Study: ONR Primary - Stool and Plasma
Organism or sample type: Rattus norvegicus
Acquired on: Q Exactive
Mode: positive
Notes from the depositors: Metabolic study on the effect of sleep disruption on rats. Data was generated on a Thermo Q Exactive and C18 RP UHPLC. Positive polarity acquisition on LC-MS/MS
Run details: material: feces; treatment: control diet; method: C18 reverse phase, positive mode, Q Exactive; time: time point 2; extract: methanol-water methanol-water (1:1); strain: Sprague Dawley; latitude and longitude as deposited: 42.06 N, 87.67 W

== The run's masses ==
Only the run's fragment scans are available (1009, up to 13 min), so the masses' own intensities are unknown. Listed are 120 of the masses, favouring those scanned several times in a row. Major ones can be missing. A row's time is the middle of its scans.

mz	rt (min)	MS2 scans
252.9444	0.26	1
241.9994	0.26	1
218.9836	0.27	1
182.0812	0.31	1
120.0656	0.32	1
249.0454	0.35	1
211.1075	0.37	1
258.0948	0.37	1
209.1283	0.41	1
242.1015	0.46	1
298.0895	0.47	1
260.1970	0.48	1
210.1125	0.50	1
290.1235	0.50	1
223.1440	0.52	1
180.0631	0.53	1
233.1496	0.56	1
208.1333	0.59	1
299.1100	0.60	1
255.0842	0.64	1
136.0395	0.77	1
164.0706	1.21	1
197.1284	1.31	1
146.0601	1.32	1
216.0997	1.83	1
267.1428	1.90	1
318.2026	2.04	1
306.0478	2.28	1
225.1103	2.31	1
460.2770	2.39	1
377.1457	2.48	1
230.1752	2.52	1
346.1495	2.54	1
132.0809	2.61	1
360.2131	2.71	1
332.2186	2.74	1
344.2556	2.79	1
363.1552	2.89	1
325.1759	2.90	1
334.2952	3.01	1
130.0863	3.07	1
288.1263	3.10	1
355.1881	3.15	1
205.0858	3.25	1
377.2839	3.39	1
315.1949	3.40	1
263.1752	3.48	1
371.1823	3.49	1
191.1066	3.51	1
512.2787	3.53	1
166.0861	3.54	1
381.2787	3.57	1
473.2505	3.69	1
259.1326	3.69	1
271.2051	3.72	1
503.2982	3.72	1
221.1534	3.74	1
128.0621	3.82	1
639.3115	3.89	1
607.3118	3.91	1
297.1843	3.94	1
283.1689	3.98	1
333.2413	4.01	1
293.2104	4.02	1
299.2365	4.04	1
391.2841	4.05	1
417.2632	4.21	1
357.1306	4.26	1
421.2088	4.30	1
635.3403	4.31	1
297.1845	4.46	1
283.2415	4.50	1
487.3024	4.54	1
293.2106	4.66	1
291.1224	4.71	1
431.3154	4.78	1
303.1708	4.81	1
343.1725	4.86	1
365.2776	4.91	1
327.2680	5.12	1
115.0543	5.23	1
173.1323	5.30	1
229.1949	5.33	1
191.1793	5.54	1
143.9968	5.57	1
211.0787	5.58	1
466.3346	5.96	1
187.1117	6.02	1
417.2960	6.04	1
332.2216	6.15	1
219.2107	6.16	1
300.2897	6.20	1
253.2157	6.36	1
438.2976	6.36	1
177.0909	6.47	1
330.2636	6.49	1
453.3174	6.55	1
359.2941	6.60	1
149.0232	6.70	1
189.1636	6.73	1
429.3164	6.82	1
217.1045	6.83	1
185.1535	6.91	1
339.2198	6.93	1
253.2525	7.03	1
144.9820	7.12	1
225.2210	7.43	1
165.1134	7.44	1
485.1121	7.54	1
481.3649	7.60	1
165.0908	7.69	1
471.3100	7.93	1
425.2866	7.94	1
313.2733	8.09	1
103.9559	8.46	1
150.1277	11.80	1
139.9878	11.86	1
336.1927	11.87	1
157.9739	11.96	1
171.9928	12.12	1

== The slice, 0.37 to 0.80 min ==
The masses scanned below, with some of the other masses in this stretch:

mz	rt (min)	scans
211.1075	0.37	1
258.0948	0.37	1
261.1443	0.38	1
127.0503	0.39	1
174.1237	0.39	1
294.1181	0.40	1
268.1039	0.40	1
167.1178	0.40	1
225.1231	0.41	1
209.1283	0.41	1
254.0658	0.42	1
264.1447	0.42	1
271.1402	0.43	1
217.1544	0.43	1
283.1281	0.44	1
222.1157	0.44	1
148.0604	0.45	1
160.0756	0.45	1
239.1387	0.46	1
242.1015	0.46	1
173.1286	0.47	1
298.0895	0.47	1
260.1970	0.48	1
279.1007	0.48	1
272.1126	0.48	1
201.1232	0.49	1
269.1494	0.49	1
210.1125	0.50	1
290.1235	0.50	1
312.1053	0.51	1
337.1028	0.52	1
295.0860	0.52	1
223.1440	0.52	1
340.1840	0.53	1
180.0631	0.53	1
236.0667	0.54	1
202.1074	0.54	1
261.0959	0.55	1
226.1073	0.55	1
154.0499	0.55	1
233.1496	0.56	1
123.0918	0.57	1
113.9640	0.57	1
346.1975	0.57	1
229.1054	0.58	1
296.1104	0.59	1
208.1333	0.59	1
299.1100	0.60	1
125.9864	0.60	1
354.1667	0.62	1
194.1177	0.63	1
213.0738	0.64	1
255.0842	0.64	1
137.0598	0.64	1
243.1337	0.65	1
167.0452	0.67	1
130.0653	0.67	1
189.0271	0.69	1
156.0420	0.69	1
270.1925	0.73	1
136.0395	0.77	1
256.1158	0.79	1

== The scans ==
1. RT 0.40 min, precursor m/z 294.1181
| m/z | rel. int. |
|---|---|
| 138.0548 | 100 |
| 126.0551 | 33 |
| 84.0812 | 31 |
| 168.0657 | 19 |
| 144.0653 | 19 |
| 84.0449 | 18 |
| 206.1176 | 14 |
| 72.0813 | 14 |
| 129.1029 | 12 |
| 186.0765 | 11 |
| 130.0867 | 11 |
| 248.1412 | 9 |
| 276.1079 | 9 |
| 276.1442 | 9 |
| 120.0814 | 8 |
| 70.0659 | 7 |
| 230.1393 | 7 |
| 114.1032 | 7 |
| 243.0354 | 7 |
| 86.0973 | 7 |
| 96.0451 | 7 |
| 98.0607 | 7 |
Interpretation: [M+H]+ of C11H19NO8; probably N-Acetylmuramic Acid, CC(=O)NC1C(O)OC(CO)C(O)C1OC(C)C(=O)O or a near isomer. (p = 0.83). Likely class: Organooxygen compounds.
Structure candidates for C11H19NO8 [M+H]+, most likely first: N-Acetylmuramic Acid, CC(=O)NC1C(O)OC(CO)C(O)C1OC(C)C(=O)O: 0.59 | other: 0.41
Peak formulas, by exact mass: 70.0659 C4H8N+ | 72.0813 C4H10N+ | 84.0449 C4H6NO+ | 84.0812 C5H10N+ | 86.0973 C5H12N+ | 96.0451 C5H6NO+ | 98.0607 C5H8NO+ | 120.0814 C8H10N+ | 126.0551 C6H8NO2+ | 130.0867 C6H12NO2+ | 138.0548 C7H8NO2+ | 144.0653 C6H10NO3+ | 168.0657 C8H10NO3+ | 186.0765 C8H12NO4+ | 276.1079 C11H18NO7+

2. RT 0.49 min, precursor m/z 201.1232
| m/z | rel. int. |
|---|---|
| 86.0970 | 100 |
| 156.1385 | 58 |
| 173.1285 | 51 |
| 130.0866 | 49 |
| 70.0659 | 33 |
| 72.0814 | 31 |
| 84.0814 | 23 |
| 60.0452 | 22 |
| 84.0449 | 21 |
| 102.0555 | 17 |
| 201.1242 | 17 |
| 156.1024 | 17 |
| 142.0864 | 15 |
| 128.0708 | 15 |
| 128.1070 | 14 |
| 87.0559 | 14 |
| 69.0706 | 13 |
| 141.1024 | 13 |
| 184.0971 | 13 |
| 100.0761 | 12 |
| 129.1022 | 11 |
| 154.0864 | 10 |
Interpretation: Ion formula probably C9H17N2O3+. (p = 0.80). Likely class: Carboxylic acids and derivatives.
Peak formulas, by exact mass: 60.0452 C2H6NO+ | 69.0706 C5H9+ | 70.0659 C4H8N+ | 72.0814 C4H10N+ | 84.0449 C4H6NO+ | 84.0814 C5H10N+ | 86.0970 C5H12N+ | 87.0559 C3H7N2O+ | 100.0761 C5H10NO+ | 102.0555 C4H8NO2+ | 128.0708 C6H10NO2+ | 128.1070 C7H14NO+ | 129.1022 C6H13N2O+ | 130.0866 C6H12NO2+ | 141.1024 C7H13N2O+ | 142.0864 C7H12NO2+ | 154.0864 C8H12NO2+ | 156.1024 C8H14NO2+ | 173.1285 C8H17N2O2+ | 184.0971 C9H14NO3+ | 201.1242 C9H17N2O3+ (precursor)

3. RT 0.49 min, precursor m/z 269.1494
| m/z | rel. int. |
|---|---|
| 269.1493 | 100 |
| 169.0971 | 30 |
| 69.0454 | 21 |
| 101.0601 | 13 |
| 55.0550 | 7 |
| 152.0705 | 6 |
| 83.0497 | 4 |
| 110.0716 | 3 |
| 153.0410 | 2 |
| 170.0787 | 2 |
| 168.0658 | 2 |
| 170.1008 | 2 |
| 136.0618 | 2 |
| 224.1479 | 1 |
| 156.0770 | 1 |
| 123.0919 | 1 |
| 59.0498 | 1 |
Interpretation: Ion formula probably C13H21N2O4+. (p = 0.69).
Structure candidates for C13H21N2O4 [M]+, most likely first: O=C(O)CCCCn1cc[n+](CCCCC(=O)O)c1 (in silico): 0.17 | other: 0.83
Peak formulas, by exact mass: 55.0550 C4H7+ | 59.0498 C3H7O+ | 69.0454 C3H5N2+ | 83.0497 C5H7O+ | 101.0601 C5H9O2+ | 123.0919 C7H11N2+ | 152.0705 C8H10NO2+ | 168.0658 C8H10NO3+ | 169.0971 C8H13N2O2+ | 269.1493 C13H21N2O4+ (precursor)

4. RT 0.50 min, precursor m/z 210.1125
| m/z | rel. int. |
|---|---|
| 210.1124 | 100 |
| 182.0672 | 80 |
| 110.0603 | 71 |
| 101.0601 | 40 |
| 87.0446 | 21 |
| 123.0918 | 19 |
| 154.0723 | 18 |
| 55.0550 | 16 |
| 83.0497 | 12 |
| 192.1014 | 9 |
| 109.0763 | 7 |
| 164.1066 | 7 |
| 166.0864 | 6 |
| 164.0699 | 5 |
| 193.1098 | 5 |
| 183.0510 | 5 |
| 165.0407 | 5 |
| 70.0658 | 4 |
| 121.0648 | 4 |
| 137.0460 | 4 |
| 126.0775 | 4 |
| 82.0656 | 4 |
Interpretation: Likely formula C11H15NO3 ([M+H]+, ion C11H16NO3+). (p = 0.81).
Peak formulas, by exact mass: 55.0550 C4H7+ | 70.0658 C4H8N+ | 82.0656 C5H8N+ | 83.0497 C5H7O+ | 87.0446 C4H7O2+ | 101.0601 C5H9O2+ | 110.0603 C6H8NO+ | 121.0648 C8H9O+ | 164.0699 C9H10NO2+ | 164.1066 C10H14NO+ | 166.0864 C9H12NO2+ | 192.1014 C11H14NO2+ | 210.1124 C11H16NO3+ (precursor)

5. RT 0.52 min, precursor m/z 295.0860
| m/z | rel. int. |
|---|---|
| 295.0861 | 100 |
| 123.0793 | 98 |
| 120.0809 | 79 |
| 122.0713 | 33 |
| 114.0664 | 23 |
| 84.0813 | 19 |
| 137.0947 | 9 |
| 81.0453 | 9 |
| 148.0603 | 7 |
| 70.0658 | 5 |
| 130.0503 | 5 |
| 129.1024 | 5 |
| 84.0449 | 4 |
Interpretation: Likely formula C12H14N4O3S ([M+H]+, ion C12H15N4O3S+). (p = 0.71).
Structure candidates for C12H14N4O3S [M+H]+, most likely first: Cc1ncc(Cn2c(C)c(CC(=O)O)sc2=O)c(N)n1 (in silico): 0.13 | other: 0.87
Peak formulas, by exact mass: 70.0658 C4H8N+ | 81.0453 C4H5N2+ | 84.0449 C4H6NO+ | 84.0813 C5H10N+ | 114.0664 C4H8N3O+ | 120.0809 C8H10N+ | 122.0713 C6H8N3+ | 123.0793 C6H9N3+• | 130.0503 C5H8NO3+ | 295.0861 C12H15N4O3S+ (precursor)

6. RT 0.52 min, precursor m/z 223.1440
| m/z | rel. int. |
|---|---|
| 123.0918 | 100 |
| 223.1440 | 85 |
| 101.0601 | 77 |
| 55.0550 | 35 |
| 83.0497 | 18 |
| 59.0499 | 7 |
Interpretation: Ion formula probably C12H19N2O2+. (p = 0.84).
Peak formulas, by exact mass: 55.0550 C4H7+ | 59.0499 C3H7O+ | 83.0497 C5H7O+ | 101.0601 C5H9O2+ | 123.0918 C7H11N2+ | 223.1440 C12H19N2O2+ (precursor)

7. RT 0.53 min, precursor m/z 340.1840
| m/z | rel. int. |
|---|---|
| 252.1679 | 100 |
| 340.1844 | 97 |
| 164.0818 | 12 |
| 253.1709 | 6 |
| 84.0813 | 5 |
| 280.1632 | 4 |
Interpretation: Likely formula C14H27N3O5 ([M+Na]+, ion C14H27N3NaO5+). This ion alone may not settle the call. (p = 0.78).
Peak formulas, by exact mass: 84.0813 C5H10N+ | 164.0818 C8H10N3O+ | 252.1679 C11H23N3NaO2+ | 280.1632 C12H23N3NaO3+ | 340.1844 C14H27N3NaO5+ (precursor)

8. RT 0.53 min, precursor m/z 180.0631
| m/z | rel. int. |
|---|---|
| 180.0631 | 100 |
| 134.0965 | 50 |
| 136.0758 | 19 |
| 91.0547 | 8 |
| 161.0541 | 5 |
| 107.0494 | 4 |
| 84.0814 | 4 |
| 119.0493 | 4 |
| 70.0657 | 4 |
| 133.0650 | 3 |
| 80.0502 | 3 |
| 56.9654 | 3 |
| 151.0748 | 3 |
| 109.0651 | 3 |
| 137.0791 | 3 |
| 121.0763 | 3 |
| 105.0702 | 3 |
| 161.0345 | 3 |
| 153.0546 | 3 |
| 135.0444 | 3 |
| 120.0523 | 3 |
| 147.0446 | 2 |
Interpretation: Ion formula C7H11NNaO3+; adduct and structure open. This ion alone may not settle the call.

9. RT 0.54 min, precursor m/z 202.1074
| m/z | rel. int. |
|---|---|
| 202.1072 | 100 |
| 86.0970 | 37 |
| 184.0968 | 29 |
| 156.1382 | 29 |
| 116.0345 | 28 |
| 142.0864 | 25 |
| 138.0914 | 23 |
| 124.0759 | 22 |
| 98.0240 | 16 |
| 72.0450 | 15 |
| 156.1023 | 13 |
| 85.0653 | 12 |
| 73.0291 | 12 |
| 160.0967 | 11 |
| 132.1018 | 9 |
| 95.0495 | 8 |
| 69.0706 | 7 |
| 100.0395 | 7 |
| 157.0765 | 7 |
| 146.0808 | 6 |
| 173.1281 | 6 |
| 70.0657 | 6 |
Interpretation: [M+H-H2O]+ of C9H17NO5, probably pantothenic acid, CC(C)(CO)C(O)C(=O)NCCC(=O)O. (p = 0.83). Likely class: Organooxygen compounds.
Structure candidates for C9H17NO5 [M+H-H2O]+, most likely first: pantothenic acid, CC(C)(CO)C(O)C(=O)NCCC(=O)O: 0.83 | other: 0.17
Peak formulas, by exact mass: 69.0706 C5H9+ | 70.0657 C4H8N+ | 72.0450 C3H6NO+ | 73.0291 C3H5O2+ | 85.0653 C5H9O+ | 86.0970 C5H12N+ | 95.0495 C6H7O+ | 98.0240 C4H4NO2+ | 100.0395 C4H6NO2+ | 116.0345 C4H6NO3+ from *C(=O)NCCC(=O)O | 124.0759 C7H10NO+ | 132.1018 C6H14NO2+ | 138.0914 C8H12NO+ | 142.0864 C7H12NO2+ | 146.0808 C6H12NO3+ from *NC(=O)C(O)C(C)(C)CO | 156.1023 C8H14NO2+ | 160.0967 C7H14NO3+ | 184.0968 C9H14NO3+ | 202.1072 C9H16NO4+ (precursor)

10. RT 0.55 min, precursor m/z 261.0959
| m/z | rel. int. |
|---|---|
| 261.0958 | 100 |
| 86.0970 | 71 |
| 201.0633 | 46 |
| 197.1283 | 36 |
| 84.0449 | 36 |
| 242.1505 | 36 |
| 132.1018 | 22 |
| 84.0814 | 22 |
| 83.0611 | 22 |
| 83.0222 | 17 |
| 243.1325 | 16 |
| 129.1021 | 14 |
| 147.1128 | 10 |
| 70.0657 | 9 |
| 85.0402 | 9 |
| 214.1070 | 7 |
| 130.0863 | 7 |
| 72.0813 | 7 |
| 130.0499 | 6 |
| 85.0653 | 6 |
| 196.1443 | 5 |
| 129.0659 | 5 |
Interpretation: Small ions: 130.0863 C6H12NO2+, 130.0499 C5H8NO3+, 129.1021 C6H13N2O+, 129.0659 C5H9N2O2+, 86.0970 C5H12N+, 85.0653 C5H9O+, 85.0402 C3H5N2O+, 84.0814 C5H10N+, 84.0449 C4H6NO+, 72.0813 C4H10N+, 70.0657 C4H8N+. Possible markers: 86.0970 (leucine or isoleucine immonium), 84.0814 (lysine or pipecolate immonium), 84.0449 (glutamate or glutamine fragment).

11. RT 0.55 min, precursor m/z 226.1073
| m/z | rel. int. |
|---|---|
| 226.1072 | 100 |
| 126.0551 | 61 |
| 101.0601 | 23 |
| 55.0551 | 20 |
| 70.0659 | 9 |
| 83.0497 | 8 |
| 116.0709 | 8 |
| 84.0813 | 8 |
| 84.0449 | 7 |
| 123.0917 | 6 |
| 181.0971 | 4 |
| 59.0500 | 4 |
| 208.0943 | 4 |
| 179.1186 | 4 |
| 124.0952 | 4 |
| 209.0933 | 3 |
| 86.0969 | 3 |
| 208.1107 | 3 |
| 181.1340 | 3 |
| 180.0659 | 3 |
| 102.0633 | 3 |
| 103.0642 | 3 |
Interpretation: Likely formula C11H15NO4 ([M+H]+, ion C11H16NO4+). (p = 0.89).
Structure candidates for C11H15NO4 [M+H]+, most likely first: 5-(3-hydroxy-2-methyl-4-oxo-1-pyridinyl)pentanoic acid, Cc1c(O)c(=O)ccn1CCCCC(=O)O: 0.09 | Cc1cc(O)cc(=O)n1CCCCC(=O)O (in silico): 0.05 | other: 0.86
Peak formulas, by exact mass: 55.0551 C4H7+ | 59.0500 C3H7O+ | 70.0659 C4H8N+ | 83.0497 C5H7O+ | 84.0449 C4H6NO+ | 84.0813 C5H10N+ | 86.0969 C5H12N+ | 101.0601 C5H9O2+ | 116.0709 C5H10NO2+ | 126.0551 C6H8NO2+ | 180.0659 C9H10NO3+ | 226.1072 C11H16NO4+ (precursor)

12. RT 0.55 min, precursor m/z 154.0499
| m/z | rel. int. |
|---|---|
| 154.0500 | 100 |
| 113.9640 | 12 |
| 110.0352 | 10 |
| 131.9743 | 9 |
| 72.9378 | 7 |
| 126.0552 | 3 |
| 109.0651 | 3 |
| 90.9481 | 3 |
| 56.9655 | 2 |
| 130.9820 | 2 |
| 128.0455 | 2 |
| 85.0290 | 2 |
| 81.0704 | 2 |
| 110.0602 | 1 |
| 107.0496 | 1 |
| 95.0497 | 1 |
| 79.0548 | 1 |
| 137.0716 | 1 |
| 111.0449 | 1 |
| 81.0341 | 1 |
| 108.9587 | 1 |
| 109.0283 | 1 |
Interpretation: Ion formula probably C7H8NO3+. A better scan would help confirm this.

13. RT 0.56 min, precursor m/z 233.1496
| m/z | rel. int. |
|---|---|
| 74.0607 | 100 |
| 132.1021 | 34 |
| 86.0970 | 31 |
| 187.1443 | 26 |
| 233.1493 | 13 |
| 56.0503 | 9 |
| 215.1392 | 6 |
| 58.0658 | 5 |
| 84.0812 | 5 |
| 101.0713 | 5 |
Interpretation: Likely formula C10H20N2O4 ([M+H]+, ion C10H21N2O4+). (p = 0.98). Likely class: Carboxylic acids and derivatives.
Peak formulas, by exact mass: 56.0503 C3H6N+ | 58.0658 C3H8N+ | 74.0607 C3H8NO+ | 84.0812 C5H10N+ | 86.0970 C5H12N+ | 101.0713 C4H9N2O+ | 132.1021 C6H14NO2+ | 187.1443 C9H19N2O2+ | 215.1392 C10H19N2O3+ | 233.1493 C10H21N2O4+ (precursor)

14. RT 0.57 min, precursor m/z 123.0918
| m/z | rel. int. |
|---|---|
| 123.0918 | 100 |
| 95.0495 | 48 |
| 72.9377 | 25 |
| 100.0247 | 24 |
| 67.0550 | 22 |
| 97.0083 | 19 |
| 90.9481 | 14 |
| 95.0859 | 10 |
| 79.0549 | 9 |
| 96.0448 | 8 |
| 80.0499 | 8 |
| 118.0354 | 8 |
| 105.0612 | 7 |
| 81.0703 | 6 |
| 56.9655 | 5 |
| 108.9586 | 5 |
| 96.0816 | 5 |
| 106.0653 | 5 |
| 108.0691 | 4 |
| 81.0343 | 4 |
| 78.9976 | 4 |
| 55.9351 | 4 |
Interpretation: Ion formula probably C7H11N2+. May be an in-source fragment.

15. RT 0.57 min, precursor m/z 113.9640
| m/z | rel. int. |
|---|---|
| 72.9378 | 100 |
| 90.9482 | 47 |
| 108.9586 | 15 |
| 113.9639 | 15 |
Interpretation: Reads as iron adduct ion (FeC2H4NO+). (p = 0.97)

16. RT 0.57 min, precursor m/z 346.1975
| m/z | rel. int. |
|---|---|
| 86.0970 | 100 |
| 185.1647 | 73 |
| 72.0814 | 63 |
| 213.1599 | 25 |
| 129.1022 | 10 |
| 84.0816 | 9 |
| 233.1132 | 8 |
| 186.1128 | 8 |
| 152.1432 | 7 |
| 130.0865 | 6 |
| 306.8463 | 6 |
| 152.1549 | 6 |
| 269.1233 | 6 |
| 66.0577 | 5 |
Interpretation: [M+H]+ of C15H27N3O6; a weak lead is Leu-Asp-Val, CC(C)CC(N)C(=O)NC(CC(=O)O)C(=O)NC(C(=O)O)C(C)C or something close to it. (p = 0.51). Likely class: Polypeptides.
Peak formulas, by exact mass: 72.0814 C4H10N+ | 84.0816 C5H10N+ | 86.0970 C5H12N+ | 129.1022 C6H13N2O+ | 130.0865 C6H12NO2+ | 152.1432 C10H18N+ | 185.1647 C10H21N2O+ | 186.1128 C9H16NO3+ | 213.1599 C11H21N2O2+ | 233.1132 C9H17N2O5+

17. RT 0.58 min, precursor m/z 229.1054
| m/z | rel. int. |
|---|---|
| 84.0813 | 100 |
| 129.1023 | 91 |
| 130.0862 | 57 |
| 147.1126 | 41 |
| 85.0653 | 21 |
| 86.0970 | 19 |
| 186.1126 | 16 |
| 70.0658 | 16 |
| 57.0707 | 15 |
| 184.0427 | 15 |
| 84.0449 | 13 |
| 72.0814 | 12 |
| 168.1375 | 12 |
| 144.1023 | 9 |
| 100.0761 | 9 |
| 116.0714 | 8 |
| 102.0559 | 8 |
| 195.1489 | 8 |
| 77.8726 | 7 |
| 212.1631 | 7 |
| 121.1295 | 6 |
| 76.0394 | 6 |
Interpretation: Ion formula probably C10H14N4NaO+. This ion alone may not settle the call. (p = 0.53).
Peak formulas, by exact mass: 57.0707 C4H9+ | 70.0658 C4H8N+ | 72.0814 C4H10N+ | 84.0449 C4H6NO+ | 84.0813 C5H10N+ | 85.0653 C5H9O+ | 86.0970 C5H12N+ | 100.0761 C5H10NO+ | 129.1023 C6H13N2O+

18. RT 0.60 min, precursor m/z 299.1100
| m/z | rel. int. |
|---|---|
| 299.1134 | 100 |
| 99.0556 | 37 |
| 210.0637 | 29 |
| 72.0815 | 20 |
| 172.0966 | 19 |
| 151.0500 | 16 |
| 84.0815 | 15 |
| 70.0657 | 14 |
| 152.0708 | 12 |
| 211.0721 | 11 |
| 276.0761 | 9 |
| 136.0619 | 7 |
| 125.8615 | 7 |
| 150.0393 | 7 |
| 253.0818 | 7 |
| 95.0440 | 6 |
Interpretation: Small ions: 152.0708 C8H10NO2+, 136.0619 C5H6N5+, 99.0556 C4H7N2O+, 84.0815 C5H10N+, 70.0657 C4H8N+. Possible markers: 136.0619 (protonated adenine), 84.0815 (lysine or pipecolate immonium), 70.0657 (proline immonium).

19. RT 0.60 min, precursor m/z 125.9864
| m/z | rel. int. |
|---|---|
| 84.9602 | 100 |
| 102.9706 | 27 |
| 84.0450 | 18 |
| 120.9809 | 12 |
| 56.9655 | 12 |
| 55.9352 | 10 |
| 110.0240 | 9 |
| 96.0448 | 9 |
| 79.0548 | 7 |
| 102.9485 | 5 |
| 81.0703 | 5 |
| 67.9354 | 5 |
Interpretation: Reads as calcium adduct ion (CaC3H4NO2+). (p = 0.65)

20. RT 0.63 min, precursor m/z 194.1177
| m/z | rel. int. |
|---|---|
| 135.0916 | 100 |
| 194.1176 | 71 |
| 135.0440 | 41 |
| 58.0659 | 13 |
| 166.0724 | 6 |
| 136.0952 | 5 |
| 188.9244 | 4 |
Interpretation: Ion formula probably C11H16NO2+.

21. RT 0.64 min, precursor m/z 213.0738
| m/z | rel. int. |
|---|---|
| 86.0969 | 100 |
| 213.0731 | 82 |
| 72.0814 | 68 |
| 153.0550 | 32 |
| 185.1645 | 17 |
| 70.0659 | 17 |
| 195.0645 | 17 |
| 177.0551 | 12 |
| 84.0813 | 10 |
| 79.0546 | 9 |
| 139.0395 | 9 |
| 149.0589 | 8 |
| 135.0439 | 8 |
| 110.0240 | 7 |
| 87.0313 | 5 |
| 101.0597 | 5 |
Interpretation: Losses from the precursor: H2O to 195.0645. Small ions: 139.0395 C7H7O3+.

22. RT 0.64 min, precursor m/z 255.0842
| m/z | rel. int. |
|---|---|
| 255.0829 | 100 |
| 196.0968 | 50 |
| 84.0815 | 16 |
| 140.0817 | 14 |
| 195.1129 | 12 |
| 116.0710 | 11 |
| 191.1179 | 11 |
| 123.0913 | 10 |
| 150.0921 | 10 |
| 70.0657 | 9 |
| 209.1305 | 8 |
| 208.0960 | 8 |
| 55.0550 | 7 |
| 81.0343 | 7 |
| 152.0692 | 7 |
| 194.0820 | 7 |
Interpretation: Small ions: 150.0921 C9H12NO+, 140.0817 C6H10N3O+, 123.0913 C7H11N2+, 116.0710 C5H10NO2+, 70.0657 C4H8N+. Possible markers: 70.0657 (proline immonium).

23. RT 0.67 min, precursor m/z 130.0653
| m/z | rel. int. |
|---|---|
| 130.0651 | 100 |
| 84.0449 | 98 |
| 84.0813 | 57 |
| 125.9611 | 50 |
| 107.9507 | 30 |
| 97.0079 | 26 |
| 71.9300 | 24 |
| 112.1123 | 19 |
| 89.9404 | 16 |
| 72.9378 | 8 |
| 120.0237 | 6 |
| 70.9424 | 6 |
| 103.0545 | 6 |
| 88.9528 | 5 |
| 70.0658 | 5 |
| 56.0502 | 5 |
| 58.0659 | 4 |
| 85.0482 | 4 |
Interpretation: Ion formula probably C9H8N+. May be an in-source fragment. Some main peaks are unassigned, so the spectrum may be mixed.

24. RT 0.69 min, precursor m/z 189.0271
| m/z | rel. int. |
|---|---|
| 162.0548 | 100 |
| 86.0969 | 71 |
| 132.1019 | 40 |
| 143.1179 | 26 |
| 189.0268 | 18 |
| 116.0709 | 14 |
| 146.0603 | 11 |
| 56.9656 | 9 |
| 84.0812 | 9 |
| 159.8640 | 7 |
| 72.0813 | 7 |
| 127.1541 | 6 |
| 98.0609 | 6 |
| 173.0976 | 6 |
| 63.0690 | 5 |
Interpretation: Ion formula C7H6N2NaO3+; adduct and structure open. This ion alone may not settle the call. Some main peaks are unassigned, so the spectrum may be mixed.

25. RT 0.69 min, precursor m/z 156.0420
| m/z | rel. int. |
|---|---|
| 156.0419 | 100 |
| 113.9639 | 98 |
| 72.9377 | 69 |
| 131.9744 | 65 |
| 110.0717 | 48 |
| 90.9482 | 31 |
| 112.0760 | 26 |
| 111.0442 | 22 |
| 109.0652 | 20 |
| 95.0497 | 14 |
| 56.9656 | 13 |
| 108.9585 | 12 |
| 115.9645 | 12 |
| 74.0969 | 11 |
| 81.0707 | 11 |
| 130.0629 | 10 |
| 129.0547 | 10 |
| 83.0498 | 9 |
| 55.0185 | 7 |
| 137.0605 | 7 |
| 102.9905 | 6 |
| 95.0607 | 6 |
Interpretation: Small ions: 111.0442 C6H7O2+, 95.0497 C6H7O+, 83.0498 C5H7O+, 55.0185 C3H3O+.

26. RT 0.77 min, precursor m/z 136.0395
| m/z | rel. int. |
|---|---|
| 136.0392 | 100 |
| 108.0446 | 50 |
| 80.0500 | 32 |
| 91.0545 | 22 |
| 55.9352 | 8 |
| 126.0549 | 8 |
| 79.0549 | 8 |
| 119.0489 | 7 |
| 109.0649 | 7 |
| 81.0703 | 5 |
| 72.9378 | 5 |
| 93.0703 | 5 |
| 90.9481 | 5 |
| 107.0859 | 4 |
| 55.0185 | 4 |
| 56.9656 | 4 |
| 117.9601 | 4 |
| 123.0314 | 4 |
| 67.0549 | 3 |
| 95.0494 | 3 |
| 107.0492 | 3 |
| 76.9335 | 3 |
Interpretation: [M+H-H2O]+ of C7H7NO3, probably 5-Aminosalicylic acid, Nc1ccc(O)c(C(=O)O)c1. (p = 0.89). Likely class: Benzene and substituted derivatives.
Structure candidates for C7H7NO3 [M+H-H2O]+, most likely first: 5-Aminosalicylic acid, Nc1ccc(O)c(C(=O)O)c1: 0.89 | other: 0.11
Peak formulas, by exact mass: 55.0185 C3H3O+ | 80.0500 C5H6N+ | 108.0446 C6H6NO+ | 136.0392 C7H6NO2+ (precursor)

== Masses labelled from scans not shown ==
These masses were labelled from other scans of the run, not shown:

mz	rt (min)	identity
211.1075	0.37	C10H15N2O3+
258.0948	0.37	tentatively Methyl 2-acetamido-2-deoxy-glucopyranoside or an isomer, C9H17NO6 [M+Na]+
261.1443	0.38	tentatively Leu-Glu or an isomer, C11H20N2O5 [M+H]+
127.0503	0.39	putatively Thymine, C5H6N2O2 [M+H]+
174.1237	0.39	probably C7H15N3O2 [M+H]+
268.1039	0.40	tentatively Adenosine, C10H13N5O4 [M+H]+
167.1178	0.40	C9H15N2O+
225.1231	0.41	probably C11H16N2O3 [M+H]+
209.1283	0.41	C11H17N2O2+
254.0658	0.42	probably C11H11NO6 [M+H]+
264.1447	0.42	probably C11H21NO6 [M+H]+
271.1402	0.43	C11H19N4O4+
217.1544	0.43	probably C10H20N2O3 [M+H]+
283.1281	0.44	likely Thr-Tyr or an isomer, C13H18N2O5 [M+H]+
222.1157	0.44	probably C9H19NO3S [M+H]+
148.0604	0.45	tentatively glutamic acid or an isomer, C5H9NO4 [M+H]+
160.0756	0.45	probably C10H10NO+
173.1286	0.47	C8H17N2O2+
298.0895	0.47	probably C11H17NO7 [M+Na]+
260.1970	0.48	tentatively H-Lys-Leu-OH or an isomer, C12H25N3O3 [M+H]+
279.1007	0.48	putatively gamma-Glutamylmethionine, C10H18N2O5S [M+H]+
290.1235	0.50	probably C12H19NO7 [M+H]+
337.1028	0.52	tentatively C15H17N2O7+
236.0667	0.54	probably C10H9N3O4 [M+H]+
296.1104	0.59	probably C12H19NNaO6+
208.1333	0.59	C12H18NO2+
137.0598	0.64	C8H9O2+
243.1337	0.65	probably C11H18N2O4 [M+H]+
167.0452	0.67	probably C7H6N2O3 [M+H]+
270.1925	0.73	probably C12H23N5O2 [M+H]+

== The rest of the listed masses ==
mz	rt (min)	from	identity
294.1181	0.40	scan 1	likely N-Acetylmuramic Acid or an isomer, C11H19NO8 [M+H]+
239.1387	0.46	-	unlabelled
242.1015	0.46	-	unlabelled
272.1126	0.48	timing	probably [M+H-H2O]+ of the molecule that gives 290.1235 (C12H19NO7)
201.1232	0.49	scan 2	tentatively C9H17N2O3+
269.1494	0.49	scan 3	tentatively C13H21N2O4+
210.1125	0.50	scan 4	probably C11H15NO3 [M+H]+
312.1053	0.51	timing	probably [M+Na]+ of the molecule that gives 290.1235 (C12H19NO7)
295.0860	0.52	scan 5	probably C12H14N4O3S [M+H]+
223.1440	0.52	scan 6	tentatively C12H19N2O2+
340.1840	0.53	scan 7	probably C14H27N3O5 [M+Na]+
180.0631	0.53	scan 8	probably C7H11NNaO3+
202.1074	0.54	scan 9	likely pantothenic acid, C9H17NO5 [M+H-H2O]+
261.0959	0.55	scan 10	unlabelled
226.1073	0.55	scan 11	probably C11H15NO4 [M+H]+
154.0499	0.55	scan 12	tentatively C7H8NO3+
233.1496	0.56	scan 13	probably C10H20N2O4 [M+H]+
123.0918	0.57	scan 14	tentatively C7H11N2+
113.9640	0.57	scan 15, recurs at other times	probably an iron adduct ion (perhaps background, or a peak's tail)
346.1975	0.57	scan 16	tentatively Leu-Asp-Val or an isomer, C15H27N3O6 [M+H]+
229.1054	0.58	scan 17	tentatively C10H14N4NaO+
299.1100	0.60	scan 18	unlabelled
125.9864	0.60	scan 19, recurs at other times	probably a calcium adduct ion (perhaps background, or a peak's tail)
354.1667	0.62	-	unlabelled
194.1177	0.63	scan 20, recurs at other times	tentatively C11H16NO2+ (perhaps background, or a peak's tail)
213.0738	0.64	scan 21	unlabelled
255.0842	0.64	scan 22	unlabelled
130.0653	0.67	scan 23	tentatively C9H8N+ (the spectrum may be mixed)
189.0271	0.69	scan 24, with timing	probably [M+Na]+ of the molecule that gives 167.0452 (C7H6N2O3)
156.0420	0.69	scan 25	unlabelled
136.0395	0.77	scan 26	likely 5-Aminosalicylic acid, C7H7NO3 [M+H-H2O]+
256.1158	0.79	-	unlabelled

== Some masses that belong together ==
- At 0.50 min, 3 masses probably come from one molecule, C12H19NO7: 290.1235 [M+H]+, 312.1053 [M+Na]+ and 272.1126 [M+H-H2O]+.
- At 0.67 min, 2 masses probably come from one molecule, C7H6N2O3: 167.0452 [M+H]+ and 189.0271 [M+Na]+.